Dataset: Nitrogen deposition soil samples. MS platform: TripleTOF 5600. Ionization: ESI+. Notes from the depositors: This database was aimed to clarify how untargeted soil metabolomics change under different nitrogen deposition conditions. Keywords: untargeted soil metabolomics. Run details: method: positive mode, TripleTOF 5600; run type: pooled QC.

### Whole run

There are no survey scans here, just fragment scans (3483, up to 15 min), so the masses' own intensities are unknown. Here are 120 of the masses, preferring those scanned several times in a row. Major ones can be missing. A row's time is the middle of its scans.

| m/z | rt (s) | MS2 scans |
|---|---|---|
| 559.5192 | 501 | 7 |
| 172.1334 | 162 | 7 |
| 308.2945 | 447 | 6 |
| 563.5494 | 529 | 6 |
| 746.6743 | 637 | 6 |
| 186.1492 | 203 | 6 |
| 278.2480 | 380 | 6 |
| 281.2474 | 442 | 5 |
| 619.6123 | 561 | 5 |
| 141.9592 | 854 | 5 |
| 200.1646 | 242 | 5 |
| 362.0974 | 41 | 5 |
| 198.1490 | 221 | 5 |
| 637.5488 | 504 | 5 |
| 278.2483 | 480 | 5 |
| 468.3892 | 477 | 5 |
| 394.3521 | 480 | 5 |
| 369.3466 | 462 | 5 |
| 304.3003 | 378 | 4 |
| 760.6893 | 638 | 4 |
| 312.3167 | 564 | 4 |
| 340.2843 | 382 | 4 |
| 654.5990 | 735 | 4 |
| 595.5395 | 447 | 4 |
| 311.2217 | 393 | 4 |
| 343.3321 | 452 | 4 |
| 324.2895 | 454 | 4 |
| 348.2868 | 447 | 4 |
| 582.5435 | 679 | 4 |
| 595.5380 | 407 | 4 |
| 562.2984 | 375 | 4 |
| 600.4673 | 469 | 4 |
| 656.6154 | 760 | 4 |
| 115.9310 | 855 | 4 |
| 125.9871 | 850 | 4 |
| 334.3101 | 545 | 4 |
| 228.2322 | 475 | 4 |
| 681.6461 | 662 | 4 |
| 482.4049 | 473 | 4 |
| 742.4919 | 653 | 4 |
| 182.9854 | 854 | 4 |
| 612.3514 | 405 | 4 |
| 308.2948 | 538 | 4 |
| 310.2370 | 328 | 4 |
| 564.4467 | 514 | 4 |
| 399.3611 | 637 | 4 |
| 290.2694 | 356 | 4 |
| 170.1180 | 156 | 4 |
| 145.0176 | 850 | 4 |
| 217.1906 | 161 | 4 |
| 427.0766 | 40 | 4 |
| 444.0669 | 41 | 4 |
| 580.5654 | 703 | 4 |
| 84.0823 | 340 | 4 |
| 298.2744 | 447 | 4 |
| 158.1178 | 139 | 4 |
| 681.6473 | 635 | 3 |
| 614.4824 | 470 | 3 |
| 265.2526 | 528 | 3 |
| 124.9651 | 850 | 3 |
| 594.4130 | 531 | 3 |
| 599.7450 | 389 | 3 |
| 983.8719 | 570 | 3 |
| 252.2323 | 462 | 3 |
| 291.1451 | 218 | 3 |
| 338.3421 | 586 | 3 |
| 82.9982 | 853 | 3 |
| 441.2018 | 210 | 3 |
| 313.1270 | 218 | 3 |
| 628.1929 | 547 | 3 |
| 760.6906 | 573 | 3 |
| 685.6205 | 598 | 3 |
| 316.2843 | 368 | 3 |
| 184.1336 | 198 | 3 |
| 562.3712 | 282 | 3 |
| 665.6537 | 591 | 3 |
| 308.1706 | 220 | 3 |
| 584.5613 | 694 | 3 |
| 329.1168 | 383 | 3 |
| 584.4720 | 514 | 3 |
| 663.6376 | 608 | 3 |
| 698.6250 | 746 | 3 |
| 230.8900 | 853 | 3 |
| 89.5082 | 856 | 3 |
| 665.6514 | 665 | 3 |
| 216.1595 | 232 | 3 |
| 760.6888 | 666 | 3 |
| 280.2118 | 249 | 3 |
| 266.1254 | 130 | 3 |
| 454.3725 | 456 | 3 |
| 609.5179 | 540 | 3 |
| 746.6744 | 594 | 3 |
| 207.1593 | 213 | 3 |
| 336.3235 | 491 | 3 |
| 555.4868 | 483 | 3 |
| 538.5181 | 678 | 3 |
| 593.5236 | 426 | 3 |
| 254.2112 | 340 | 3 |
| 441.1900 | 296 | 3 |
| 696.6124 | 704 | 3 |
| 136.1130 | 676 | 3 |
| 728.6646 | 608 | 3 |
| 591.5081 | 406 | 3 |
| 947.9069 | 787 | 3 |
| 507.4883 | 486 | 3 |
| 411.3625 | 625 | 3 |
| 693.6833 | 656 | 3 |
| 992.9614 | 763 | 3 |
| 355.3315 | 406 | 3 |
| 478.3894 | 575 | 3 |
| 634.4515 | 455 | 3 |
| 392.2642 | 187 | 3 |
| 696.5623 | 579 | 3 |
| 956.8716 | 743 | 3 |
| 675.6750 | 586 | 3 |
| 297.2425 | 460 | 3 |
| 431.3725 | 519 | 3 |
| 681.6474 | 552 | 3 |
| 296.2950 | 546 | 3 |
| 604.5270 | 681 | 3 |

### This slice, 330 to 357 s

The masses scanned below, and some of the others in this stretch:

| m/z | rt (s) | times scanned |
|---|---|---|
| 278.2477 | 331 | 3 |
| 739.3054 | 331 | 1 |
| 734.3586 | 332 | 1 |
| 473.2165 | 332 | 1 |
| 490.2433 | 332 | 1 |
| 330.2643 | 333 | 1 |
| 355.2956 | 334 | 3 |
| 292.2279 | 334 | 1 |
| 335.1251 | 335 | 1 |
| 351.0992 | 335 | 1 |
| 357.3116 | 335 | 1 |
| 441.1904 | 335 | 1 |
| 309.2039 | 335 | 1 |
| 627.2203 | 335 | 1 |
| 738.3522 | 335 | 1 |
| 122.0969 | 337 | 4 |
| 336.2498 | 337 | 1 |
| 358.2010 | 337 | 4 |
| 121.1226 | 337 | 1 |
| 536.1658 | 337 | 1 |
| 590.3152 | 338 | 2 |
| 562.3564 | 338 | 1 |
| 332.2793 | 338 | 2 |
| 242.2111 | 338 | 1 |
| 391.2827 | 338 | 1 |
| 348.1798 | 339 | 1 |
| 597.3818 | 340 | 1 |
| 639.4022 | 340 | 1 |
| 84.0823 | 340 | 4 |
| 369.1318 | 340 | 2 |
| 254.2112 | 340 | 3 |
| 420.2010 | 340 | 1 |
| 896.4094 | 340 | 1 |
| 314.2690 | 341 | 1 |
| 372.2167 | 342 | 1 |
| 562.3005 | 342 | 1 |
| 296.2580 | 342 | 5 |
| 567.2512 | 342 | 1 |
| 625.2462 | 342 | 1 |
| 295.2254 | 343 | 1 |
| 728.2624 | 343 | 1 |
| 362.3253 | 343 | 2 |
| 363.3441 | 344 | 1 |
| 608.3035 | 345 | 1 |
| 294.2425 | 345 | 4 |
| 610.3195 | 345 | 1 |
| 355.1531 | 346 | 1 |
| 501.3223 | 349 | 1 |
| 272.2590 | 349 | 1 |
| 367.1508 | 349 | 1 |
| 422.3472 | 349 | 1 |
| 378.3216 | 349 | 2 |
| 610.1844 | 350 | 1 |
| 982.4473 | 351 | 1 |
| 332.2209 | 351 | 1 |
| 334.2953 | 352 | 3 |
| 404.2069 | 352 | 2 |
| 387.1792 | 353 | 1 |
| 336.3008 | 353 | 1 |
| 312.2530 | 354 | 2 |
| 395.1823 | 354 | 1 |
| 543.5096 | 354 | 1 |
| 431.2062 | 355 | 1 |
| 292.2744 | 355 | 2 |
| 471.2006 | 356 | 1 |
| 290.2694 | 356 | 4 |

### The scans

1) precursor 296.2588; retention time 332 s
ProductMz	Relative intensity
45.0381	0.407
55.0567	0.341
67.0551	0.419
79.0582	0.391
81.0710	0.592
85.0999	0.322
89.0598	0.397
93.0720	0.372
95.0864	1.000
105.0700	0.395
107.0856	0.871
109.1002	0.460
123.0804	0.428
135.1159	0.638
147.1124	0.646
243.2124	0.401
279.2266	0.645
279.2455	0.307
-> Composition C18H34NO2+; not identified further. Confidence 0.98.
Peaks:
243.2124 C18H27+ loss of 2 H2O + NH3
135.1159 C10H15+
123.0804 C8H11O+
109.1002 C8H13+
107.0856 C8H11+
105.0700 C8H9+
95.0864 C7H11+
93.0720 C7H9+
85.0999 C6H13+
81.0710 C6H9+
67.0551 C5H7+

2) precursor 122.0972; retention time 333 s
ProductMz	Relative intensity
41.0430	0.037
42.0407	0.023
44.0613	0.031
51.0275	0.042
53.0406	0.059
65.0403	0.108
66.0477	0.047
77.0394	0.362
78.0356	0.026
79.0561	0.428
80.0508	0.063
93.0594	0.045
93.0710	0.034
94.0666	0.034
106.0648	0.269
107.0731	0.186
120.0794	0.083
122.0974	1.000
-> Composition C8H12N+; not identified further. Confidence 1.00. Class: Pyridines and derivatives.
Peaks:
122.0974 C8H12N+ (precursor)
106.0648 C7H8N+ loss of CH4
94.0666 C6H8N+ loss of C2H4
93.0710 C7H9+ loss of CH3N
80.0508 C5H6N+ loss of C3H6
79.0561 C6H7+ loss of C2H5N
78.0356 C5H4N+ loss of C3H8
77.0394 C6H5+ loss of C2H7N
65.0403 C5H5+ loss of C3H7N
53.0406 C4H5+ loss of C4H7N

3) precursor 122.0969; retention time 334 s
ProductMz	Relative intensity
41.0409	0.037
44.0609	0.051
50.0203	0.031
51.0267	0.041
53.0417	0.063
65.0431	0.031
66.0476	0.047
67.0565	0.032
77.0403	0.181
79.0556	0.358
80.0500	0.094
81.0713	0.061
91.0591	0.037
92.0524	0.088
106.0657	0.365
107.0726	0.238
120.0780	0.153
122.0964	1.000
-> Composition C8H12N+; not identified further. Confidence 1.00. Class: Pyridines and derivatives.
Peaks:
122.0964 C8H12N+ (precursor)
106.0657 C7H8N+ loss of CH4
81.0713 C6H9+ loss of C2H3N
80.0500 C5H6N+ loss of C3H6
79.0556 C6H7+ loss of C2H5N
77.0403 C6H5+ loss of C2H7N

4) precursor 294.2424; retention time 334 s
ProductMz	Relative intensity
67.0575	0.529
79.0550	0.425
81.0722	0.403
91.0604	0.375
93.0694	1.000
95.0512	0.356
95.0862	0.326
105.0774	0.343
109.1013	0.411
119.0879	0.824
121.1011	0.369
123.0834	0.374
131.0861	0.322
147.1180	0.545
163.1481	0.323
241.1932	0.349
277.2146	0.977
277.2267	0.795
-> Tentative composition C18H32NO2+. Confidence 0.86.
Peaks:
277.2146 C18H29O2+ loss of NH3
241.1932 C18H25+ loss of 2 H2O + NH3
163.1481 C12H19+
147.1180 C11H15+
131.0861 C10H11+
121.1011 C9H13+
109.1013 C8H13+
95.0862 C7H11+
95.0512 C6H7O+
93.0694 C7H9+
79.0550 C6H7+

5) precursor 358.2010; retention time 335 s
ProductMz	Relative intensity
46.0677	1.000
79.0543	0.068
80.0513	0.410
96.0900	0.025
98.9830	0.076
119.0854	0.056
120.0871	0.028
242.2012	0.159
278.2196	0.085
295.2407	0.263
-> Tentative composition C21H28NO4+. This scan alone may not settle the call. Some main peaks are unassigned, so the spectrum may be mixed.

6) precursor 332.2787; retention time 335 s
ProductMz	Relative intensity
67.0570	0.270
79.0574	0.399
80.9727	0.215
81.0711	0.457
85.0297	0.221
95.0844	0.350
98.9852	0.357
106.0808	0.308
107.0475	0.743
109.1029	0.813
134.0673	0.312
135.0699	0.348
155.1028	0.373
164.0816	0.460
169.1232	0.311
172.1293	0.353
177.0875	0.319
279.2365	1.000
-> Composition C18H38NO4+; not identified further. This scan alone may not settle the call.

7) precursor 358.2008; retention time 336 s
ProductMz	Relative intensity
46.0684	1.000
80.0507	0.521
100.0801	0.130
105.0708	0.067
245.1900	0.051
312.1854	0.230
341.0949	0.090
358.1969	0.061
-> Tentative composition C21H28NO4+. Some main peaks are unassigned, so the spectrum may be mixed.

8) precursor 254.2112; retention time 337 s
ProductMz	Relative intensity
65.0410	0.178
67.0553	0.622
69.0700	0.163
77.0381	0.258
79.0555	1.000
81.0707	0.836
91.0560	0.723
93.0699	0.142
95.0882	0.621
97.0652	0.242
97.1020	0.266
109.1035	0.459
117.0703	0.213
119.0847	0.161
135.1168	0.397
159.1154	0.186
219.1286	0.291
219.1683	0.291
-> Composition C15H28NO2+; not identified further. Confidence 0.99.
Peaks:
159.1154 C12H15+
135.1168 C10H15+
119.0847 C9H11+
117.0703 C9H9+
97.1020 C7H13+
97.0652 C6H9O+
93.0699 C7H9+
91.0560 C7H7+
81.0707 C6H9+
79.0555 C6H7+
77.0381 C6H5+
69.0700 C5H9+
67.0553 C5H7+

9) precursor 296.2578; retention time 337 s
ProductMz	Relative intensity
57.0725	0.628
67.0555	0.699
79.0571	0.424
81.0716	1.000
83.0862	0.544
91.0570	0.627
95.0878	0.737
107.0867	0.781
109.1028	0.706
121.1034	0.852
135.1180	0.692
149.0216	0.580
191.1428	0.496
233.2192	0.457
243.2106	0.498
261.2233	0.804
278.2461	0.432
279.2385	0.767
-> Composition C18H34NO2+; not identified further. Confidence 0.92.
Peaks:
278.2461 C18H32NO+ loss of H2O
261.2233 C18H29O+ loss of H2O + NH3
243.2106 C18H27+ loss of 2 H2O + NH3
135.1180 C10H15+
121.1034 C9H13+
109.1028 C8H13+
107.0867 C8H11+
83.0862 C6H11+
81.0716 C6H9+
67.0555 C5H7+

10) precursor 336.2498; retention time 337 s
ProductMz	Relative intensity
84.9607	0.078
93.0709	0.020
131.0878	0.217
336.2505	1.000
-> Composition C18H35NNaO3+; not identified further. This ion alone may not settle the call. Confidence 0.98.
Peaks:
336.2505 C18H35NNaO3+ (precursor)
131.0878 C10H11+
93.0709 C7H9+

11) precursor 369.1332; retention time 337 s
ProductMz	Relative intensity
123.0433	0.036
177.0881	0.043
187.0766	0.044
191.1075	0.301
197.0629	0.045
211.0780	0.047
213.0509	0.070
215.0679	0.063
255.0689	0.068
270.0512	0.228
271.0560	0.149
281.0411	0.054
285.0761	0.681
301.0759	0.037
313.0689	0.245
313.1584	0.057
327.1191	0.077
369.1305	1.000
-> Ion C21H21O6+, likely [M+H]+ of C21H20O6; structure open. Confidence 0.90.
Peaks:
369.1305 C21H21O6+ (precursor)
313.0689 C17H13O6+ loss of C4H8
285.0761 C16H13O5+ loss of C5H8O
255.0689 C15H11O4+
211.0780 C14H11O2+
191.1075 C12H15O2+
187.0766 C12H11O2+
123.0433 C7H7O2+
Ranked candidates for C21H20O6 [M+H]+:
Glycycoumarin, COc1c(CC=C(C)C)c(O)cc2oc(=O)c(-c3ccc(O)cc3O)cc12 (0.26)
Kwakhurin, COc1c(O)cc(O)c(-c2coc3cc(O)ccc3c2=O)c1CC=C(C)C (0.05)
none of these (0.69)

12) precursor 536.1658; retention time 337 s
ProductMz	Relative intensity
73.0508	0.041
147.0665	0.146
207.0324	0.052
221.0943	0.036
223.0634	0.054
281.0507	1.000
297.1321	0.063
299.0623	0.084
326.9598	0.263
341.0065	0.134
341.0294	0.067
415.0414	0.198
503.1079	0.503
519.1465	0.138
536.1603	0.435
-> Likely siloxane background ion. Confidence 0.95.

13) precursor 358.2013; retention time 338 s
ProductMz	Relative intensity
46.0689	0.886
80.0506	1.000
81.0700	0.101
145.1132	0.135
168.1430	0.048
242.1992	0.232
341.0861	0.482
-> Tentative composition C21H28NO4+. Some main peaks are unassigned, so the spectrum may be mixed.

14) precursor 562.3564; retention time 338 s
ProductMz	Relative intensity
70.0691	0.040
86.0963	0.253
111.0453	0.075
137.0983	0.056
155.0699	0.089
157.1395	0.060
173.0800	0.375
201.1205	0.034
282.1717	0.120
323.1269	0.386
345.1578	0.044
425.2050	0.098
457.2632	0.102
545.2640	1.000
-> Fragments with one fitting formula: 137.0983 C9H13O+, 86.0963 C5H12N+. Possible markers: 86.0963 (leucine or isoleucine immonium). No formula scored well. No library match.

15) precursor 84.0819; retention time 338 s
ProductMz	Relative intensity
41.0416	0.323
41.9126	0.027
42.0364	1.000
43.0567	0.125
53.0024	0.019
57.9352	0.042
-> Tentative composition C5H10N+. This ion alone may not settle the call. Some main peaks are unassigned, so the spectrum may be mixed.

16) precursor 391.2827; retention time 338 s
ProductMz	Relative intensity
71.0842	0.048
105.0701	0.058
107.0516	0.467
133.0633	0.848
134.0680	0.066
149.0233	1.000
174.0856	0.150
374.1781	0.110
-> Tentative composition C22H40NaO4+.

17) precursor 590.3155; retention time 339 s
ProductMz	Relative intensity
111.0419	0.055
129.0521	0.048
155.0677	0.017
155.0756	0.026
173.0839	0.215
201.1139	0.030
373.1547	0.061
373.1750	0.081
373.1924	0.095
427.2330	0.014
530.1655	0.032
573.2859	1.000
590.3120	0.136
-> Composition C28H48NO12+; not identified further. Confidence 0.97.
Peaks:
590.3120 C28H48NO12+ (precursor)
573.2859 C28H45O12+ loss of NH3
373.1547 C17H25O9+

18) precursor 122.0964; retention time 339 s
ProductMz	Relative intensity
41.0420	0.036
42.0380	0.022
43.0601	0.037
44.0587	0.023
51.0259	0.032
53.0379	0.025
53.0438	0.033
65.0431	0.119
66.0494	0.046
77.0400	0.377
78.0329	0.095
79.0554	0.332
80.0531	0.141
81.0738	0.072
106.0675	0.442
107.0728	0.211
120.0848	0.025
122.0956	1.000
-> Ion C8H12N+, likely [M+H]+ of C8H11N; structure open. Confidence 0.92. Class: Pyridines and derivatives. This scan alone may not settle the call.
Peaks:
122.0956 C8H12N+ (precursor)
79.0554 C6H7+ loss of C2H5N
78.0329 C5H4N+ loss of C3H8
77.0400 C6H5+ loss of C2H7N
53.0379 C4H5+ loss of C4H7N
Ranked candidates for C8H11N [M+H]+:
2,4,6-Trimethylpyridine, Cc1cc(C)nc(C)c1 (0.43)
2,3,6-trimethylpyridine, Cc1ccc(C)c(C)n1 (0.06)
none of these (0.51)

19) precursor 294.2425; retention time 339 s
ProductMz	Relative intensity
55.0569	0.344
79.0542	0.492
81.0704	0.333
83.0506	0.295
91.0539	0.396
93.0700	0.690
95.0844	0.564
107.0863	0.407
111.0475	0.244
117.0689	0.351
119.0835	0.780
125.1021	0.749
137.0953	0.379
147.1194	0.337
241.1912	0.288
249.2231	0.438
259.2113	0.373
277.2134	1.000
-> Composition C18H32NO2+; not identified further. Confidence 0.98.
Peaks:
249.2231 C17H29O+ loss of CH3NO
137.0953 C9H13O+
117.0689 C9H9+
107.0863 C8H11+
95.0844 C7H11+
93.0700 C7H9+
91.0539 C7H7+
83.0506 C5H7O+
81.0704 C6H9+
79.0542 C6H7+
Ranked candidates for C18H28O2 [M+NH4]+:
Bolandiol, CC12CCC3C4CCC(O)C=C4CCC3C1CCC2O (0.05)
19 norandrosterone, CC12CCC3C4CCC(O)CC4CCC3C1CCC2=O (0.04)
none of these (0.91)

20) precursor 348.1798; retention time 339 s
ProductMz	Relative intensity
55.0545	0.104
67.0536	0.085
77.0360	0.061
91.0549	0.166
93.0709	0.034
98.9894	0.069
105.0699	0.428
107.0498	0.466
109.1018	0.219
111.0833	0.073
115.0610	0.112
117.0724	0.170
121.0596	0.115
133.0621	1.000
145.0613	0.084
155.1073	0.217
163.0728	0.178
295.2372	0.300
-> Composition C19H26NO5+; not identified further. This scan alone may not settle the call. Some main peaks are unassigned, so the spectrum may be mixed.

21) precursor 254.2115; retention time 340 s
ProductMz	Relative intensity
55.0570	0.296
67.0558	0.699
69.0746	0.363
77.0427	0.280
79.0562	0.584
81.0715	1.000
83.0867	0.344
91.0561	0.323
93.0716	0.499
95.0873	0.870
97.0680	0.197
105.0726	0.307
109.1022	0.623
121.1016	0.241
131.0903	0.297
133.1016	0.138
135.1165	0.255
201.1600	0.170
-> Composition C15H28NO2+; not identified further. Confidence 1.00.
Peaks:
135.1165 C10H15+
133.1016 C10H13+
121.1016 C9H13+
109.1022 C8H13+
95.0873 C7H11+
93.0716 C7H9+
91.0561 C7H7+
83.0867 C6H11+
81.0715 C6H9+
79.0562 C6H7+
67.0558 C5H7+

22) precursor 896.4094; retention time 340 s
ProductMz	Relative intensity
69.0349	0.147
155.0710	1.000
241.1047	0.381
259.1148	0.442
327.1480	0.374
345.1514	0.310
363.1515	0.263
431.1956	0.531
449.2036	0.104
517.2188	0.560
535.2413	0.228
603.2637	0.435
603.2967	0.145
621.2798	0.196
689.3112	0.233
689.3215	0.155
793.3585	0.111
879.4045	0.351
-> Composition C40H66NO21+; not identified further. Confidence 0.91.
Peaks:
689.3215 C29H53O18+
621.2798 C28H45O15+
603.2967 C29H47O13+
603.2637 C28H43O14+
535.2413 C24H39O13+
517.2188 C20H37O15+
449.2036 C20H33O11+
363.1515 C12H27O12+
259.1148 C19H15O+
241.1047 C19H13+
155.0710 C8H11O3+
69.0349 C4H5O+

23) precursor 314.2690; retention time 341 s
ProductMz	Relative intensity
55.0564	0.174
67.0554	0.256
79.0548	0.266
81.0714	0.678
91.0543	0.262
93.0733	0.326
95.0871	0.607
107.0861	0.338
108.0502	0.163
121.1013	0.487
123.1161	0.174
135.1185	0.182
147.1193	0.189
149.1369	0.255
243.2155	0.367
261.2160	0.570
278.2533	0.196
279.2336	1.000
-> Composition C18H36NO3+; not identified further. Confidence 1.00.
Peaks:
279.2336 C18H31O2+ loss of H2O + NH3
135.1185 C10H15+
123.1161 C9H15+
121.1013 C9H13+
107.0861 C8H11+
95.0871 C7H11+
91.0543 C7H7+
81.0714 C6H9+
79.0548 C6H7+
67.0554 C5H7+

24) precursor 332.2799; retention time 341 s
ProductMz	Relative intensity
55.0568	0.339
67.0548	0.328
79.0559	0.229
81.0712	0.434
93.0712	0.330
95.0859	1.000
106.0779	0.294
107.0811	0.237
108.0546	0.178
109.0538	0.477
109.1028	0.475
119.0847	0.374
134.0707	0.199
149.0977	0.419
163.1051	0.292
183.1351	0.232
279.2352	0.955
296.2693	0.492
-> Composition C18H38NO4+; not identified further. This scan alone may not settle the call. Confidence 0.90.
Peaks:
279.2352 C18H31O2+ loss of 2 H2O + NH3
149.0977 C10H13O+
119.0847 C9H11+
109.1028 C8H13+
95.0859 C7H11+
93.0712 C7H9+
81.0712 C6H9+
79.0559 C6H7+
67.0548 C5H7+

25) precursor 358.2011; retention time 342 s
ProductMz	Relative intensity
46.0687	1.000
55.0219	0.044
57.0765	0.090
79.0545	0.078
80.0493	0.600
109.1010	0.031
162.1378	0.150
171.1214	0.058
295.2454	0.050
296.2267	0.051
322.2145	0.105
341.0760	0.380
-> Tentative composition C21H28NO4+. This scan alone may not settle the call. Some main peaks are unassigned, so the spectrum may be mixed.

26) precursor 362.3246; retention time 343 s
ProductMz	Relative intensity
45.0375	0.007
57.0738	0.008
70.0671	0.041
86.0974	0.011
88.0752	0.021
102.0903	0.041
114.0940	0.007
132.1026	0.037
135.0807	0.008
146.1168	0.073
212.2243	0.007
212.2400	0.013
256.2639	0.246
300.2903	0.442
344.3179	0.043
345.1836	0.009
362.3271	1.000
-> Tentatively CCCCCCCCCCCCN(CCOCCO)CCOCCO or a related isomer (C20H43NO4, [M+H]+). Confidence 0.55. Class: Organonitrogen compounds.
Peaks:
362.3271 C20H44NO4+ (precursor)
344.3179 C20H42NO3+ loss of H2O
300.2903 C18H38NO2+ loss of C2H6O2
256.2639 C16H34NO+
146.1168 C7H16NO2+
132.1026 C6H14NO2+
102.0903 C5H12NO+
88.0752 C4H10NO+
70.0671 C4H8N+

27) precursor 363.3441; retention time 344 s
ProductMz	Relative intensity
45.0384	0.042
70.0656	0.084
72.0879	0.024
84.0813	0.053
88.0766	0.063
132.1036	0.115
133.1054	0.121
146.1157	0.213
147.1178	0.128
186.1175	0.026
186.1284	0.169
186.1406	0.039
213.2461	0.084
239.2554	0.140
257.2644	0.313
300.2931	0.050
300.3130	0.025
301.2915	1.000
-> Fragments with one fitting formula: 88.0766 C4H10NO+, 84.0813 C5H10N+, 70.0656 C4H8N+. No formula scored well. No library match.

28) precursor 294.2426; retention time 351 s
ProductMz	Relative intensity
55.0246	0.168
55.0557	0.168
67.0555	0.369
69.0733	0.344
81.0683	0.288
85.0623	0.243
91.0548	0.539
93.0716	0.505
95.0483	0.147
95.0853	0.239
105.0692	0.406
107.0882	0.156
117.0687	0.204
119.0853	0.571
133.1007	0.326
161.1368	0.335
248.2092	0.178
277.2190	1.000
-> Ion C16H33NNaO2+, likely [M+Na]+ of C16H33NO2; structure open. This ion alone may not settle the call. Confidence 0.74.
Peaks:
93.0716 C7H9+
91.0548 C7H7+
67.0555 C5H7+
55.0557 C4H7+

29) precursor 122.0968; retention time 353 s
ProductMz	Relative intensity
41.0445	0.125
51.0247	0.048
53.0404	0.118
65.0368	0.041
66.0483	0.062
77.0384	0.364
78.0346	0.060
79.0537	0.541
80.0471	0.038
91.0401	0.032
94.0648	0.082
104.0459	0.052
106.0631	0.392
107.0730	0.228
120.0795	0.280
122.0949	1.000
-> Neutral losses: C2H4 to 94.0648, C2H7N to 77.0384. Fragments with one fitting formula: 53.0404 C4H5+, 51.0247 C4H3+. No formula scored well. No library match.

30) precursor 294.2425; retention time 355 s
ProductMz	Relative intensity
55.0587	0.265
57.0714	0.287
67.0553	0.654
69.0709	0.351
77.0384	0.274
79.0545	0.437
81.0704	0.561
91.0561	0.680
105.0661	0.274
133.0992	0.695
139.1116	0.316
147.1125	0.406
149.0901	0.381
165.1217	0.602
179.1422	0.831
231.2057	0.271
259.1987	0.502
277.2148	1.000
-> Composition C18H32NO2+; not identified further. Confidence 0.99.
Peaks:
277.2148 C18H29O2+ loss of NH3
179.1422 C12H19O+
139.1116 C9H15O+
91.0561 C7H7+
81.0704 C6H9+
79.0545 C6H7+
77.0384 C6H5+
69.0709 C5H9+
67.0553 C5H7+
57.0714 C4H9+

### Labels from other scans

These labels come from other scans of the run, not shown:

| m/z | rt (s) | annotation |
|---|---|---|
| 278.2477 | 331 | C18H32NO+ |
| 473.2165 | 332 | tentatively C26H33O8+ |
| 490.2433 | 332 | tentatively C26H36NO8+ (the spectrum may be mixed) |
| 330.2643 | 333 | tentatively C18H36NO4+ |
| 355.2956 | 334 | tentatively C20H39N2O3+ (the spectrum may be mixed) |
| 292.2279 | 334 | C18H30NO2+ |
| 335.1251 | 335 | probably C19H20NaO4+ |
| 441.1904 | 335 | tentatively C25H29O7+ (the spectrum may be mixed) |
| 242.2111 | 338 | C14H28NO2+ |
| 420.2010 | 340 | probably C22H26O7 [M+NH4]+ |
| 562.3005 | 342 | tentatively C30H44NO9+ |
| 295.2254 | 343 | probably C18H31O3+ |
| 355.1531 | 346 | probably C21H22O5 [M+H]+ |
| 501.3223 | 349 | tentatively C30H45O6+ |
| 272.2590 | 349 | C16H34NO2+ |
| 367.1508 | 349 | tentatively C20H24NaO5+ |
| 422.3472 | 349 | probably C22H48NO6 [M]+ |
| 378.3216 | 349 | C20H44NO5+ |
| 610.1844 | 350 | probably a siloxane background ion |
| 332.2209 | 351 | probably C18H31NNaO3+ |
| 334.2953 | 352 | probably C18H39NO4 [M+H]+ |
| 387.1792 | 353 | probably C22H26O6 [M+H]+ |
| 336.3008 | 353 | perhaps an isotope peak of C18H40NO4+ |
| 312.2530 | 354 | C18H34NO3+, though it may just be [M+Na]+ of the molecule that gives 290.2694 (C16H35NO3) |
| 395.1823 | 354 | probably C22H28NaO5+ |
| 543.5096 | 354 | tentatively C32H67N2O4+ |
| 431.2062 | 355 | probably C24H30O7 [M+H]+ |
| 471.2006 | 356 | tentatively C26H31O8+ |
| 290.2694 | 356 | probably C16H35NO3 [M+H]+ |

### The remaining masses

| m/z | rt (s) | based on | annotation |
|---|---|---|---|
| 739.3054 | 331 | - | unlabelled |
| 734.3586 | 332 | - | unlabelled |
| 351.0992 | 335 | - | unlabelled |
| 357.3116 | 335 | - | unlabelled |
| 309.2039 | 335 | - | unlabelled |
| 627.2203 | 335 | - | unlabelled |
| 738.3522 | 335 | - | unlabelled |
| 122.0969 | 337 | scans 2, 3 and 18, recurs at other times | probably C8H11N [M+H]+ (perhaps background, or a peak's tail) |
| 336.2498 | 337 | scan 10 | probably C18H35NNaO3+ |
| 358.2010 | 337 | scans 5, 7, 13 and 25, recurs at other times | tentatively C21H28NO4+ (the spectrum may be mixed) (perhaps background, or a peak's tail) |
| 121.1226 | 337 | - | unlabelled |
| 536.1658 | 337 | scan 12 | probably a siloxane background ion |
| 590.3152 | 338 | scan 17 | C28H48NO12+ |
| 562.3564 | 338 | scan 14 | unlabelled |
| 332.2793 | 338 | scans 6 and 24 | probably C18H38NO4+ |
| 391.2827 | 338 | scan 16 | tentatively C22H40NaO4+ |
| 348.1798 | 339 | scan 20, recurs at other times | probably C19H26NO5+ (the spectrum may be mixed) (perhaps background, or a peak's tail) |
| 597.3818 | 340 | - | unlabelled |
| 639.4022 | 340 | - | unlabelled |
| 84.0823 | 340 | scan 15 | tentatively C5H10N+ (the spectrum may be mixed) |
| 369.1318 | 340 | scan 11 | probably C21H20O6 [M+H]+ |
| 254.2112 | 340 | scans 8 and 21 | C15H28NO2+ |
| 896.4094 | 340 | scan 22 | C40H66NO21+ |
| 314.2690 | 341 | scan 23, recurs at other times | C18H36NO3+ (perhaps background, or a peak's tail) |
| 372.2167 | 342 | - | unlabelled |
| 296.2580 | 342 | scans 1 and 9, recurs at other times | C18H34NO2+ (perhaps background, or a peak's tail) |
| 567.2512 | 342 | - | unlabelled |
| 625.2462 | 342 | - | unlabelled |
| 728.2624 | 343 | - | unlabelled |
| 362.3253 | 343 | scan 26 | tentatively CCCCCCCCCCCCN(CCOCCO)CCOCCO or an isomer, C20H43NO4 [M+H]+, usually a lab contaminant |
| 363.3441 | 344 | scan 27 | unlabelled |
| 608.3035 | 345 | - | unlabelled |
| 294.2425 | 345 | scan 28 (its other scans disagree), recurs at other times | probably C16H33NO2 [M+Na]+ (perhaps background, or a peak's tail) |
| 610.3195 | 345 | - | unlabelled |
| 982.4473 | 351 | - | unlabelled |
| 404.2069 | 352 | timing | probably [M+NH4]+ of the molecule that gives 387.1792 (C22H26O6) |
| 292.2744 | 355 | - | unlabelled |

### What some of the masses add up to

- At 353 s, 2 masses probably come from one molecule, C22H26O6: 387.1792 [M+H]+ and 404.2069 [M+NH4]+.